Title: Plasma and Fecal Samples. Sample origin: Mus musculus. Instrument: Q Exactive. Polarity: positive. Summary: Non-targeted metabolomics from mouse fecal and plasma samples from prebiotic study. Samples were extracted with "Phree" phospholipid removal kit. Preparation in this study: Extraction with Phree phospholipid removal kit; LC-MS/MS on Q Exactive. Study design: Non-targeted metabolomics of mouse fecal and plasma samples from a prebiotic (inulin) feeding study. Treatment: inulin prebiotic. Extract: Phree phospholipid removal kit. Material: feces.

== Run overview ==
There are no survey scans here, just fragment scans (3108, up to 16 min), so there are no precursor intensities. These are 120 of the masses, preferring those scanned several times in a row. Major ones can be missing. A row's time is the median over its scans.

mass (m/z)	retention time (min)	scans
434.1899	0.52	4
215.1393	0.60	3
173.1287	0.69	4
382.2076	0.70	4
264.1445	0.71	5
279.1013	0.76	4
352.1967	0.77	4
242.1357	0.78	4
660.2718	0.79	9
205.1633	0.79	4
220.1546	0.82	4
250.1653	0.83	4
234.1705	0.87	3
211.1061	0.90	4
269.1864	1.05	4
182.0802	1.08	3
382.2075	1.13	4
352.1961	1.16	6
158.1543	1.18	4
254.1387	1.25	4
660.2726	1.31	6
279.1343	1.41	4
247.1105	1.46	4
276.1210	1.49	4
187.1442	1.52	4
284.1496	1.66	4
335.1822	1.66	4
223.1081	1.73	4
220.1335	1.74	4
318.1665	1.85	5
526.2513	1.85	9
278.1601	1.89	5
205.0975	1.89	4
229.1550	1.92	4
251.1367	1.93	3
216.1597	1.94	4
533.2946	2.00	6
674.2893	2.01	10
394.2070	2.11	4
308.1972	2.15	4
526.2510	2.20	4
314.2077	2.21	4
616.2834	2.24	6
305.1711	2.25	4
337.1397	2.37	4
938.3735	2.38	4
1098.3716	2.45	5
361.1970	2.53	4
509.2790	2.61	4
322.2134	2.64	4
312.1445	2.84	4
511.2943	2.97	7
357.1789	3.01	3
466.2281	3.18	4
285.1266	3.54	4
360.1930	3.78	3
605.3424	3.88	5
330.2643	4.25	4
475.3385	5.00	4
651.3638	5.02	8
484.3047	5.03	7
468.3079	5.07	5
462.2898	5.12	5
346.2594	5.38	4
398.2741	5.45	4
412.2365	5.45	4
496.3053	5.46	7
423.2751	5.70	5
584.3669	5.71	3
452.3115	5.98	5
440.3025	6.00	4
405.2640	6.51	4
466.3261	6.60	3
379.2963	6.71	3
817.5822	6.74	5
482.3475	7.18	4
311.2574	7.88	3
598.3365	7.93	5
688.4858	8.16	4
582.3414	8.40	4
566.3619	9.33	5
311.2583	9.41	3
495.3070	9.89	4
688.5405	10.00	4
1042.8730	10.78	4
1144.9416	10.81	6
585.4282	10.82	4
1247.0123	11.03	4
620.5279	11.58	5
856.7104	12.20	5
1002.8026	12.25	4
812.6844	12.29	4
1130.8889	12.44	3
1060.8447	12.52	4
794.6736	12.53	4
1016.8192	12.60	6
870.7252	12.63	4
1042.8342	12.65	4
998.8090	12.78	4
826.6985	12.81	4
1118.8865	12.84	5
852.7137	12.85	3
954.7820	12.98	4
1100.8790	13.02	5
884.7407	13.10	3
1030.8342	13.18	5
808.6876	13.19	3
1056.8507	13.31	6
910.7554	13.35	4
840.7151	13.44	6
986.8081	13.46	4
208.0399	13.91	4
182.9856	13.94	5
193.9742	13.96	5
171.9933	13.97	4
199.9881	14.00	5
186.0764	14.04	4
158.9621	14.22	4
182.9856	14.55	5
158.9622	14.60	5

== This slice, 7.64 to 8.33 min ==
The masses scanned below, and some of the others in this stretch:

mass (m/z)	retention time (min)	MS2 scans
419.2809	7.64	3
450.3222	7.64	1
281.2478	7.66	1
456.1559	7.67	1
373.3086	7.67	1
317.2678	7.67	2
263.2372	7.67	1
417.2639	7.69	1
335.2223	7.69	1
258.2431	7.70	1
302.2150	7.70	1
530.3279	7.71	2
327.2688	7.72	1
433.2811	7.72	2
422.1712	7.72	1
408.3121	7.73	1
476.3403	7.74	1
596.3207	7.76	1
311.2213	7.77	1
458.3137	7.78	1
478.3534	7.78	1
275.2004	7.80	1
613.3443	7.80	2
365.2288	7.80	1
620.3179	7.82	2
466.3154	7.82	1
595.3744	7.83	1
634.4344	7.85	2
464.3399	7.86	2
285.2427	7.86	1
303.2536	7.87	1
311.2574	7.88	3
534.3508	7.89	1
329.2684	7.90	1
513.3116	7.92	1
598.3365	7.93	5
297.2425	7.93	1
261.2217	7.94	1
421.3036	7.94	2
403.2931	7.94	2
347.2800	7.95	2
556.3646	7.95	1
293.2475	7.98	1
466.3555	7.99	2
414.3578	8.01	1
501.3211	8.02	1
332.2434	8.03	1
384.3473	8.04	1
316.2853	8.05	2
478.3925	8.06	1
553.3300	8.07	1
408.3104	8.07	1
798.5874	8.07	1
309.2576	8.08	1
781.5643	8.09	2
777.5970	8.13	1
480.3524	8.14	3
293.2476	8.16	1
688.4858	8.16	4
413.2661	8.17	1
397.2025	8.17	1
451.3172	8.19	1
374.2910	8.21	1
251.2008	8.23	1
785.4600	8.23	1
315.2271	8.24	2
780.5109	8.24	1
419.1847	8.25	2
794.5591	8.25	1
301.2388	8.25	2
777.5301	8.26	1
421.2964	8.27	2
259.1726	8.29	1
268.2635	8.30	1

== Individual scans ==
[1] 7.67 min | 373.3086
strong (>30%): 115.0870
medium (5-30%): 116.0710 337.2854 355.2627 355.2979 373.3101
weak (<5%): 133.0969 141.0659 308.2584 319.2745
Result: C20H41N2O4+; most likely C20H40N2O4 as [M+H]+. No structure assigned. Class: Carboxylic acids and derivatives.
Peak formulas, by exact mass:
  m/z 115.0870 C5H11N2O+
  m/z 116.0710 C5H10NO2+
  m/z 308.2584 C19H34NO2+
  m/z 337.2854 C20H37N2O2+ loss of 2 H2O
  m/z 355.2979 C20H39N2O3+ loss of H2O
  m/z 373.3101 C20H41N2O4+ precursor

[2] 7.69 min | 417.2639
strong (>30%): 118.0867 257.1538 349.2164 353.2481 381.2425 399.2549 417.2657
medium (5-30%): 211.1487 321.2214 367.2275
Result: Composition C25H37O5+; not identified further.
Peak formulas, by exact mass:
  m/z 211.1487 C16H19+
  m/z 257.1538 C17H21O2+ loss of C8H16O3
  m/z 321.2214 C23H29O+
  m/z 349.2164 C24H29O2+
  m/z 353.2481 C24H33O2+ loss of CH2O2 + H2O
  m/z 367.2275 C24H31O3+
  m/z 381.2425 C25H33O3+ loss of 2 H2O
  m/z 399.2549 C25H35O4+ loss of H2O
  m/z 417.2657 C25H37O5+ precursor

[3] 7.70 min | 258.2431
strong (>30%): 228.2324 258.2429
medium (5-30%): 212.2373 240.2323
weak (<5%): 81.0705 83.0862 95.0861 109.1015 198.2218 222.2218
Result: Composition C15H32NO2+; not identified further.
Peak formulas, by exact mass:
  m/z 81.0705 C6H9+
  m/z 83.0862 C6H11+ loss of C9H21NO2
  m/z 95.0861 C7H11+
  m/z 109.1015 C8H13+
  m/z 198.2218 C13H28N+ loss of C2H4O2
  m/z 212.2373 C14H30N+ loss of CH2O2
  m/z 222.2218 C15H28N+ loss of 2 H2O
  m/z 228.2324 C14H30NO+ loss of CH2O
  m/z 240.2323 C15H30NO+ loss of H2O
  m/z 258.2429 C15H32NO2+ precursor

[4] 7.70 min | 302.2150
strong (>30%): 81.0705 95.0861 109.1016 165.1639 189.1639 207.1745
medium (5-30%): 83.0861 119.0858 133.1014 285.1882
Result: Best ion formula, uncertain: C16H32NO2S+.
Peak formulas, by exact mass:
  m/z 81.0705 C6H9+
  m/z 83.0861 C6H11+
  m/z 95.0861 C7H11+
  m/z 109.1016 C8H13+ loss of C8H19NO2S
  m/z 119.0858 C9H11+
  m/z 133.1014 C10H13+
  m/z 165.1639 C12H21+ loss of C4H11NO2S
  m/z 189.1639 C14H21+
  m/z 207.1745 C14H23O+
  m/z 285.1882 C16H29O2S+ loss of NH3

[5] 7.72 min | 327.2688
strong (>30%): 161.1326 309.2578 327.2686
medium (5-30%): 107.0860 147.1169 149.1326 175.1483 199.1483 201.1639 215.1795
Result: Composition C23H35O+; not identified further.
Peak formulas, by exact mass:
  m/z 107.0860 C8H11+
  m/z 147.1169 C11H15+ loss of C12H20O
  m/z 149.1326 C11H17+ loss of C12H18O
  m/z 161.1326 C12H17+ loss of C11H18O
  m/z 175.1483 C13H19+ loss of C10H16O
  m/z 199.1483 C15H19+ loss of C8H16O
  m/z 201.1639 C15H21+ loss of C8H14O
  m/z 215.1795 C16H23+ loss of C7H12O
  m/z 309.2578 C23H33+ loss of H2O
  m/z 327.2686 C23H35O+ precursor

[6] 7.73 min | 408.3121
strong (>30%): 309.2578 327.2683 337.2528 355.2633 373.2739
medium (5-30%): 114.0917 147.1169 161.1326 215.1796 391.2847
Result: Composition C24H42NO4+; not identified further.
Peak formulas, by exact mass:
  m/z 147.1169 C11H15+
  m/z 161.1326 C12H17+
  m/z 215.1796 C16H23+ loss of C8H19NO4
  m/z 309.2578 C23H33+
  m/z 327.2683 C23H35O+
  m/z 337.2528 C24H33O+
  m/z 355.2633 C24H35O2+ loss of 2 H2O + NH3
  m/z 373.2739 C24H37O3+ loss of H2O + NH3
  m/z 391.2847 C24H39O4+ loss of NH3

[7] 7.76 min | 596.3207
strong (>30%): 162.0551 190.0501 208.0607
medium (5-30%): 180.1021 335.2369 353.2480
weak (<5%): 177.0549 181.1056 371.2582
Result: Candidate ion formulas, none certain: C34H46NO8+, score 0.23; C32H47NNaO8+, score 0.08.

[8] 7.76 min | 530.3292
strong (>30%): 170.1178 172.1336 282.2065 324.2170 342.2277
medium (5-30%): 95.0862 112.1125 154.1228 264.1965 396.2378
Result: Best ion formula, uncertain: C27H48NO9+.
Peak formulas, by exact mass:
  m/z 95.0862 C7H11+
  m/z 112.1125 C7H14N+
  m/z 154.1228 C9H16NO+
  m/z 170.1178 C9H16NO2+
  m/z 172.1336 C9H18NO2+
  m/z 264.1965 C16H26NO2+
  m/z 282.2065 C16H28NO3+
  m/z 324.2170 C18H30NO4+
  m/z 342.2277 C18H32NO5+ loss of C9H16O4
  m/z 396.2378 C21H34NO6+ loss of C6H14O3

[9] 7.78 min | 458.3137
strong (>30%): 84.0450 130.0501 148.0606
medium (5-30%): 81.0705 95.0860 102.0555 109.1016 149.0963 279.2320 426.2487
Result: Fragments with one fitting formula: 149.0963 C10H13O+, 130.0501 C5H8NO3+, 109.1016 C8H13+, 102.0555 C4H8NO2+, 95.0860 C7H11+, 84.0450 C4H6NO+, 81.0705 C6H9+. Possible markers: 84.0450 (glutamate or glutamine fragment).

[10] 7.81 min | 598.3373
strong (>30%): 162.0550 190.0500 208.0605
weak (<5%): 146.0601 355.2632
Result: Candidate ion formulas, none certain: C34H48NO8+, score 0.79; C27H53NO11P+, score 0.13. Under C34H48NO8+: fragments: 208.0605 C10H10NO4+, 190.0500 C10H8NO3+, 162.0550 C9H8NO2+.

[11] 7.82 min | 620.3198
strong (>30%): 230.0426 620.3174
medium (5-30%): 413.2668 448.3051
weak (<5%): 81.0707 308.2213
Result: Candidate ion formulas, none certain: C29H51NO11P+, score 0.50. Top candidate: [M+H]+ of C29H50NO11P. Under C29H51NO11P+: fragment formulas: 448.3051 C26H42NO5+, 413.2668 C19H42O7P+, 230.0426 C5H13NO7P+.

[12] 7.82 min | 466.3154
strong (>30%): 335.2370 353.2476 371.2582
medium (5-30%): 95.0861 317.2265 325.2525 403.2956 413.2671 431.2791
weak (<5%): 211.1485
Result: C26H44NO6+; most likely C26H40O6 as [M+NH4]+. No structure assigned.
Candidates for C26H40O6 [M+NH4]+, with the chance of each:
  CC(=O)OC1CC2CC(O)CCC2(C)C2CC(=O)C3(C)C(C(C)CCC(=O)O)CCC3C12, p=0.09
  CC(CCC(=O)OCCO)C1CCC2C3C(=O)CC4CC(O)CCC4(C)C3CC(=O)C12C, p=0.06
  something else, p=0.85
Peak formulas, by exact mass:
  m/z 95.0861 C7H11+
  m/z 211.1485 C16H19+
  m/z 317.2265 C24H29+
  m/z 325.2525 C23H33O+
  m/z 335.2370 C24H31O+
  m/z 353.2476 C24H33O2+
  m/z 371.2582 C24H35O3+
  m/z 431.2791 C26H39O5+ loss of H2O + NH3

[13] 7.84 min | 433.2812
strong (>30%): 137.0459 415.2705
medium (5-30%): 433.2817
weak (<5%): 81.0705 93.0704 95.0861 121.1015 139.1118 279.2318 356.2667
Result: Best ion formula, uncertain: C23H37N4O4+.
Peak formulas, by exact mass:
  m/z 121.1015 C9H13+
  m/z 137.0459 C5H5N4O+
  m/z 415.2705 C23H35N4O3+ loss of H2O
  m/z 433.2817 C23H37N4O4+ precursor

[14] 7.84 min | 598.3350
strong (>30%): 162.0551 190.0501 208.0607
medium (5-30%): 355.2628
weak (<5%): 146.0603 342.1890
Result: Candidate ion formulas, none certain: C27H53NO11P+, score 0.60; C32H49NNaO8+, score 0.19. Top candidate: [M+H]+ of C27H52NO11P. Under C27H53NO11P+: peaks explained: 208.0607 C10H10NO4+, 190.0501 C10H8NO3+, 162.0551 C9H8NO2+.

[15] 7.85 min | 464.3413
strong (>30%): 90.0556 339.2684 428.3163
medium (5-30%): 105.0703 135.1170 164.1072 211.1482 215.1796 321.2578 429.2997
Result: Fragments with one fitting formula: 135.1170 C10H15+, 105.0703 C8H9+, 90.0556 C3H8NO2+.

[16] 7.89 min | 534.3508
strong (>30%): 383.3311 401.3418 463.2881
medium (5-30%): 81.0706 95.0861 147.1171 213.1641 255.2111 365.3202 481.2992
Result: Fragments with one fitting formula: 147.1171 C11H15+, 95.0861 C7H11+, 81.0706 C6H9+.

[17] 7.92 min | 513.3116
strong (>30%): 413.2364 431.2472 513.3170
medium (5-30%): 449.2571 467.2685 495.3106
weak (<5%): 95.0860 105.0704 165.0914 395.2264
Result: Fragments with one fitting formula: 105.0704 C8H9+, 95.0860 C7H11+.

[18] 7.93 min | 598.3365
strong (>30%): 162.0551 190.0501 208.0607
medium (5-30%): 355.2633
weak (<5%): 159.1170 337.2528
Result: Candidate ion formulas, none certain: C34H48NO8+, score 0.55; C27H53NO11P+, score 0.25. Under C34H48NO8+: fragment formulas: 355.2633 C24H35O2+, 208.0607 C10H10NO4+, 190.0501 C10H8NO3+, 162.0551 C9H8NO2+.

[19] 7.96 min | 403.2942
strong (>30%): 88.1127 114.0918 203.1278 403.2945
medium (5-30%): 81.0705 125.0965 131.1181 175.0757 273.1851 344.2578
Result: Best ion formula, uncertain: C24H39N2O3+. Another ion of the same compound would help confirm this.
Peak formulas, by exact mass:
  m/z 81.0705 C6H9+
  m/z 88.1127 C5H14N+
  m/z 114.0918 C6H12NO+
  m/z 125.0965 C8H13O+
  m/z 131.1181 C6H15N2O+
  m/z 175.0757 C11H11O2+
  m/z 273.1851 C18H25O2+ loss of C6H14N2O
  m/z 344.2578 C22H34NO2+ loss of C2H5NO
  m/z 403.2945 C24H39N2O3+ precursor

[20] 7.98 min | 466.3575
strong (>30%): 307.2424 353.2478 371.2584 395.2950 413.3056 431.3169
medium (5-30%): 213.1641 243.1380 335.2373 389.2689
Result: No annotation.

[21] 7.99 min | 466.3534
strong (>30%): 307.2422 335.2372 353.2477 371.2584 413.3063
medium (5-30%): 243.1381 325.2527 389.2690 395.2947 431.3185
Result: Best ion formula, uncertain: C27H48NO5+. Class: Steroids and steroid derivatives. A better scan would help confirm this.
Peak formulas, by exact mass:
  m/z 243.1381 C16H19O2+
  m/z 335.2372 C24H31O+
  m/z 353.2477 C24H33O2+
  m/z 371.2584 C24H35O3+
  m/z 389.2690 C24H37O4+
  m/z 395.2947 C27H39O2+
  m/z 413.3063 C27H41O3+ loss of 2 H2O + NH3
  m/z 431.3185 C27H43O4+ loss of H2O + NH3

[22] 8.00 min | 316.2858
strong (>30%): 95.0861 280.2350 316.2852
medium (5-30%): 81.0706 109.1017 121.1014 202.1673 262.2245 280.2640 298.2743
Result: Best ion formula, uncertain: C18H38NO3+.
Peak formulas, by exact mass:
  m/z 81.0706 C6H9+
  m/z 95.0861 C7H11+
  m/z 109.1017 C8H13+
  m/z 121.1014 C9H13+
  m/z 280.2640 C18H34NO+ loss of 2 H2O
  m/z 298.2743 C18H36NO2+ loss of H2O
  m/z 316.2852 C18H38NO3+ precursor

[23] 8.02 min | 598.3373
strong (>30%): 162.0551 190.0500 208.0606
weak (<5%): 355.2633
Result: Candidate ion formulas, none certain: C34H48NO8+, score 0.75; C27H53NO11P+, score 0.09. Under C34H48NO8+: assigned ions: 208.0606 C10H10NO4+, 190.0500 C10H8NO3+, 162.0551 C9H8NO2+.

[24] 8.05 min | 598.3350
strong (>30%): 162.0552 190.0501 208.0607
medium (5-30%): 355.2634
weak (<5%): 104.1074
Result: Candidate ion formulas, none certain: C27H53NO11P+, score 0.64. Top candidate: [M+H]+ of C27H52NO11P. Under C27H53NO11P+: fragment formulas: 355.2634 C24H35O2+, 208.0607 C10H10NO4+, 190.0501 C10H8NO3+, 162.0552 C9H8NO2+.

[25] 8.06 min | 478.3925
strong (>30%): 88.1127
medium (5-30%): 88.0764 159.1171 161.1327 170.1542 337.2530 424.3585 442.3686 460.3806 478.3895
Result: Candidate ion formulas, none certain: C26H56NO4S+, score 0.34. Fragments with one fitting formula: 161.1327 C12H17+, 159.1171 C12H15+, 88.1127 C5H14N+, 88.0764 C4H10NO+.

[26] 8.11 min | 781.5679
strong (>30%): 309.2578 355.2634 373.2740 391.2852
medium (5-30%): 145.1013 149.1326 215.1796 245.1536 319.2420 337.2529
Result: Fragments with one fitting formula: 149.1326 C11H17+, 145.1013 C11H13+.

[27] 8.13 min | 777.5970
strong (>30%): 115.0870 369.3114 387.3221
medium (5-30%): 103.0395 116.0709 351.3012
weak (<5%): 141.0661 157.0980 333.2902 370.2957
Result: Fragments with one fitting formula: 116.0709 C5H10NO2+, 115.0870 C5H11N2O+, 103.0395 C4H7O3+.

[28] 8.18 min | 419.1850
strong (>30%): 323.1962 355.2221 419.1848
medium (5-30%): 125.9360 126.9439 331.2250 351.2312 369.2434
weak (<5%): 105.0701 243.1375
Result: Candidate ion formulas, none certain: C18H31N2O7S+, score 0.10. Fragments with one fitting formula: 105.0701 C8H9+.

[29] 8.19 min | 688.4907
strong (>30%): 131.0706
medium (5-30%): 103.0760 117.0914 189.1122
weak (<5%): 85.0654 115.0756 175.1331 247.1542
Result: Candidate ion formulas, none certain: C37H71NO8P+, score 0.74; C39H66N3O7+, score 0.18. Top candidate: [M+H]+ of C37H70NO8P. Under C37H71NO8P+: fragments: 189.1122 C9H17O4+, 131.0706 C6H11O3+, 117.0914 C6H13O2+, 103.0760 C5H11O2+.

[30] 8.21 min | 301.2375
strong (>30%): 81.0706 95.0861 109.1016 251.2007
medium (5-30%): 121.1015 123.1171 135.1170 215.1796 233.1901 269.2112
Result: Composition C17H33O4+; not identified further.
Peak formulas, by exact mass:
  m/z 81.0706 C6H9+
  m/z 95.0861 C7H11+
  m/z 109.1016 C8H13+ loss of C9H20O4
  m/z 121.1015 C9H13+
  m/z 123.1171 C9H15+ loss of C8H18O4
  m/z 135.1170 C10H15+
  m/z 215.1796 C16H23+
  m/z 233.1901 C16H25O+
  m/z 251.2007 C16H27O2+
  m/z 269.2112 C16H29O3+ loss of CH4O

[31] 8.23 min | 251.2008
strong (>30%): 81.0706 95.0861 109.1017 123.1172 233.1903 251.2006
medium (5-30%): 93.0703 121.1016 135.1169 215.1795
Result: Composition C16H27O2+; not identified further.
Peak formulas, by exact mass:
  m/z 81.0706 C6H9+ loss of C10H18O2
  m/z 93.0703 C7H9+ loss of C9H18O2
  m/z 95.0861 C7H11+ loss of C9H16O2
  m/z 109.1017 C8H13+ loss of C8H14O2
  m/z 121.1016 C9H13+ loss of C7H14O2
  m/z 123.1172 C9H15+ loss of C7H12O2
  m/z 135.1169 C10H15+ loss of C6H12O2
  m/z 215.1795 C16H23+ loss of 2 H2O
  m/z 233.1903 C16H25O+ loss of H2O
  m/z 251.2006 C16H27O2+ precursor

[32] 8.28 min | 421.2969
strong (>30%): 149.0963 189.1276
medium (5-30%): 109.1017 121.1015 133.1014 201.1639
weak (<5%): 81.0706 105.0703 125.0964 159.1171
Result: Candidate ion formulas, none certain: C25H41O5+, score 0.42. Fragments with one fitting formula: 149.0963 C10H13O+, 133.1014 C10H13+, 121.1015 C9H13+, 109.1017 C8H13+.

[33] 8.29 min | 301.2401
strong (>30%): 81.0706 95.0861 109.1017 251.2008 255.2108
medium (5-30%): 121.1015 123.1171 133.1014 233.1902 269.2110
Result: Fragments with one fitting formula: 123.1171 C9H15+, 109.1017 C8H13+, 95.0861 C7H11+, 81.0706 C6H9+.

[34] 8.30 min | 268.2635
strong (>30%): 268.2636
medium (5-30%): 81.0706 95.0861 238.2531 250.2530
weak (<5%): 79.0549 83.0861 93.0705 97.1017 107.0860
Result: Composition C17H34NO+; not identified further.
Peak formulas, by exact mass:
  m/z 79.0549 C6H7+
  m/z 81.0706 C6H9+ loss of C11H25NO
  m/z 83.0861 C6H11+ loss of C11H23NO
  m/z 93.0705 C7H9+
  m/z 95.0861 C7H11+ loss of C10H23NO
  m/z 97.1017 C7H13+ loss of C10H21NO
  m/z 107.0860 C8H11+
  m/z 238.2531 C16H32N+ loss of CH2O
  m/z 250.2530 C17H32N+ loss of H2O
  m/z 268.2636 C17H34NO+ precursor

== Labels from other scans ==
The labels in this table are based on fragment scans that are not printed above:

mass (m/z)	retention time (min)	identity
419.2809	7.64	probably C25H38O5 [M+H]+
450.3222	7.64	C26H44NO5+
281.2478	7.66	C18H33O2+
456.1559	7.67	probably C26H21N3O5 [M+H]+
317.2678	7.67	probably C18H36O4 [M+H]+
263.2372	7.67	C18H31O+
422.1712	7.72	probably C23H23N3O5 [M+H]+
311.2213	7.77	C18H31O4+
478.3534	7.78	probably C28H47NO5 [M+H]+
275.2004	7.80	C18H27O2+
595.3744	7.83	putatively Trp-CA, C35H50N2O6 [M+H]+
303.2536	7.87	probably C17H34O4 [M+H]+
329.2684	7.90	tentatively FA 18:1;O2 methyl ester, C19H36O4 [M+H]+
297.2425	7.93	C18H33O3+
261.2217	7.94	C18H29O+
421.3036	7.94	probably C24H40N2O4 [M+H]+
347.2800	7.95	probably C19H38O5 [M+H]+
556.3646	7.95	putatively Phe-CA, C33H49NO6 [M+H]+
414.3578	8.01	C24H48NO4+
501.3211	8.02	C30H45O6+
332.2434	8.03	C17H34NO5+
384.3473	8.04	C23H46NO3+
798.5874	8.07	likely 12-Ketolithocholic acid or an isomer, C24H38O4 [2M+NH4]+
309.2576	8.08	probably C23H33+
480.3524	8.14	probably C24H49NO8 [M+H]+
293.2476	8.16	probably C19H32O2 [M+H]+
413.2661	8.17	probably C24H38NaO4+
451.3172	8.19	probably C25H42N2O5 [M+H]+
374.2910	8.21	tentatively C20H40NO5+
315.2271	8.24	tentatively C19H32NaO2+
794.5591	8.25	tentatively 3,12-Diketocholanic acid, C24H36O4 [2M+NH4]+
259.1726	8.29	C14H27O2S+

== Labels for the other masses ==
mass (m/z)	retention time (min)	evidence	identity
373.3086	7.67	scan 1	probably C20H40N2O4 [M+H]+
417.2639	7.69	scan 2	C25H37O5+
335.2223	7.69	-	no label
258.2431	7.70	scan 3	C15H32NO2+
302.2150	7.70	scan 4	tentatively C16H32NO2S+
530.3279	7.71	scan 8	tentatively C27H48NO9+
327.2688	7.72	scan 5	C23H35O+
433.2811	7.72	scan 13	tentatively C23H37N4O4+
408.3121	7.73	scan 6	C24H42NO4+
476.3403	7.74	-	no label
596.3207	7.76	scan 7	no label
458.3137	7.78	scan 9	no label
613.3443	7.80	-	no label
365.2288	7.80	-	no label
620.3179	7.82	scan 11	no label
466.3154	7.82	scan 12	probably C26H40O6 [M+NH4]+
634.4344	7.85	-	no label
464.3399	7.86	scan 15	no label
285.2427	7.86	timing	probably [M+H-H2O]+ of the molecule that gives 303.2536 (C17H34O4)
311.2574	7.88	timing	probably [M+H-H2O]+ of the molecule that gives 329.2684 (tentatively FA 18:1;O2 methyl ester)
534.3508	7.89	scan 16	no label
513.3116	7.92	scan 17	no label
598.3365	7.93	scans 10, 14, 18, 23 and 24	no label
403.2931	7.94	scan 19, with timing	probably [M+H-H2O]+ of the molecule that gives 421.3036 (C24H40N2O4)
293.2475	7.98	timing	probably [M+H-2H2O]+ of the molecule that gives 329.2684 (tentatively FA 18:1;O2 methyl ester)
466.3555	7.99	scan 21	tentatively C27H48NO5+
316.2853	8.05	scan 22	tentatively C18H38NO3+
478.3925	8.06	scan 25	no label
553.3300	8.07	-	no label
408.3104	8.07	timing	probably [M+NH4]+ of the molecule that gives 798.5874 (likely 12-Ketolithocholic acid or an isomer)
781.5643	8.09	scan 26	no label
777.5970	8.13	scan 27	no label
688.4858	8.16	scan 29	no label
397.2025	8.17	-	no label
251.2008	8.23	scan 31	C16H27O2+
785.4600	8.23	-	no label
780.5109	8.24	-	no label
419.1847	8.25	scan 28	no label
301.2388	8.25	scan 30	C17H33O4+
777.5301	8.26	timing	probably [2M+H]+ of the molecule that gives 794.5591 (tentatively 3,12-Diketocholanic acid)
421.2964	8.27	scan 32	no label
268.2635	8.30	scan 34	C17H34NO+

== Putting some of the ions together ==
- At 7.87 min, 2 masses probably come from one molecule, C17H34O4: 303.2536 [M+H]+ and 285.2427 [M+H-H2O]+.
- At 7.90 min, 3 masses probably come from one molecule, tentatively FA 18:1;O2 methyl ester (C19H36O4): 329.2684 [M+H]+, 311.2574 [M+H-H2O]+ and 293.2475 [M+H-2H2O]+.
- At 7.94 min, 2 masses probably come from one molecule, C24H40N2O4: 421.3036 [M+H]+ and 403.2931 [M+H-H2O]+.
- At 8.07 min, 2 masses probably come from one molecule, likely 12-Ketolithocholic acid or an isomer (C24H38O4): 798.5874 [2M+NH4]+ and 408.3104 [M+NH4]+.
- At 8.25 min, 2 masses probably come from one molecule, tentatively 3,12-Diketocholanic acid (C24H36O4): 794.5591 [2M+NH4]+ and 777.5301 [2M+H]+.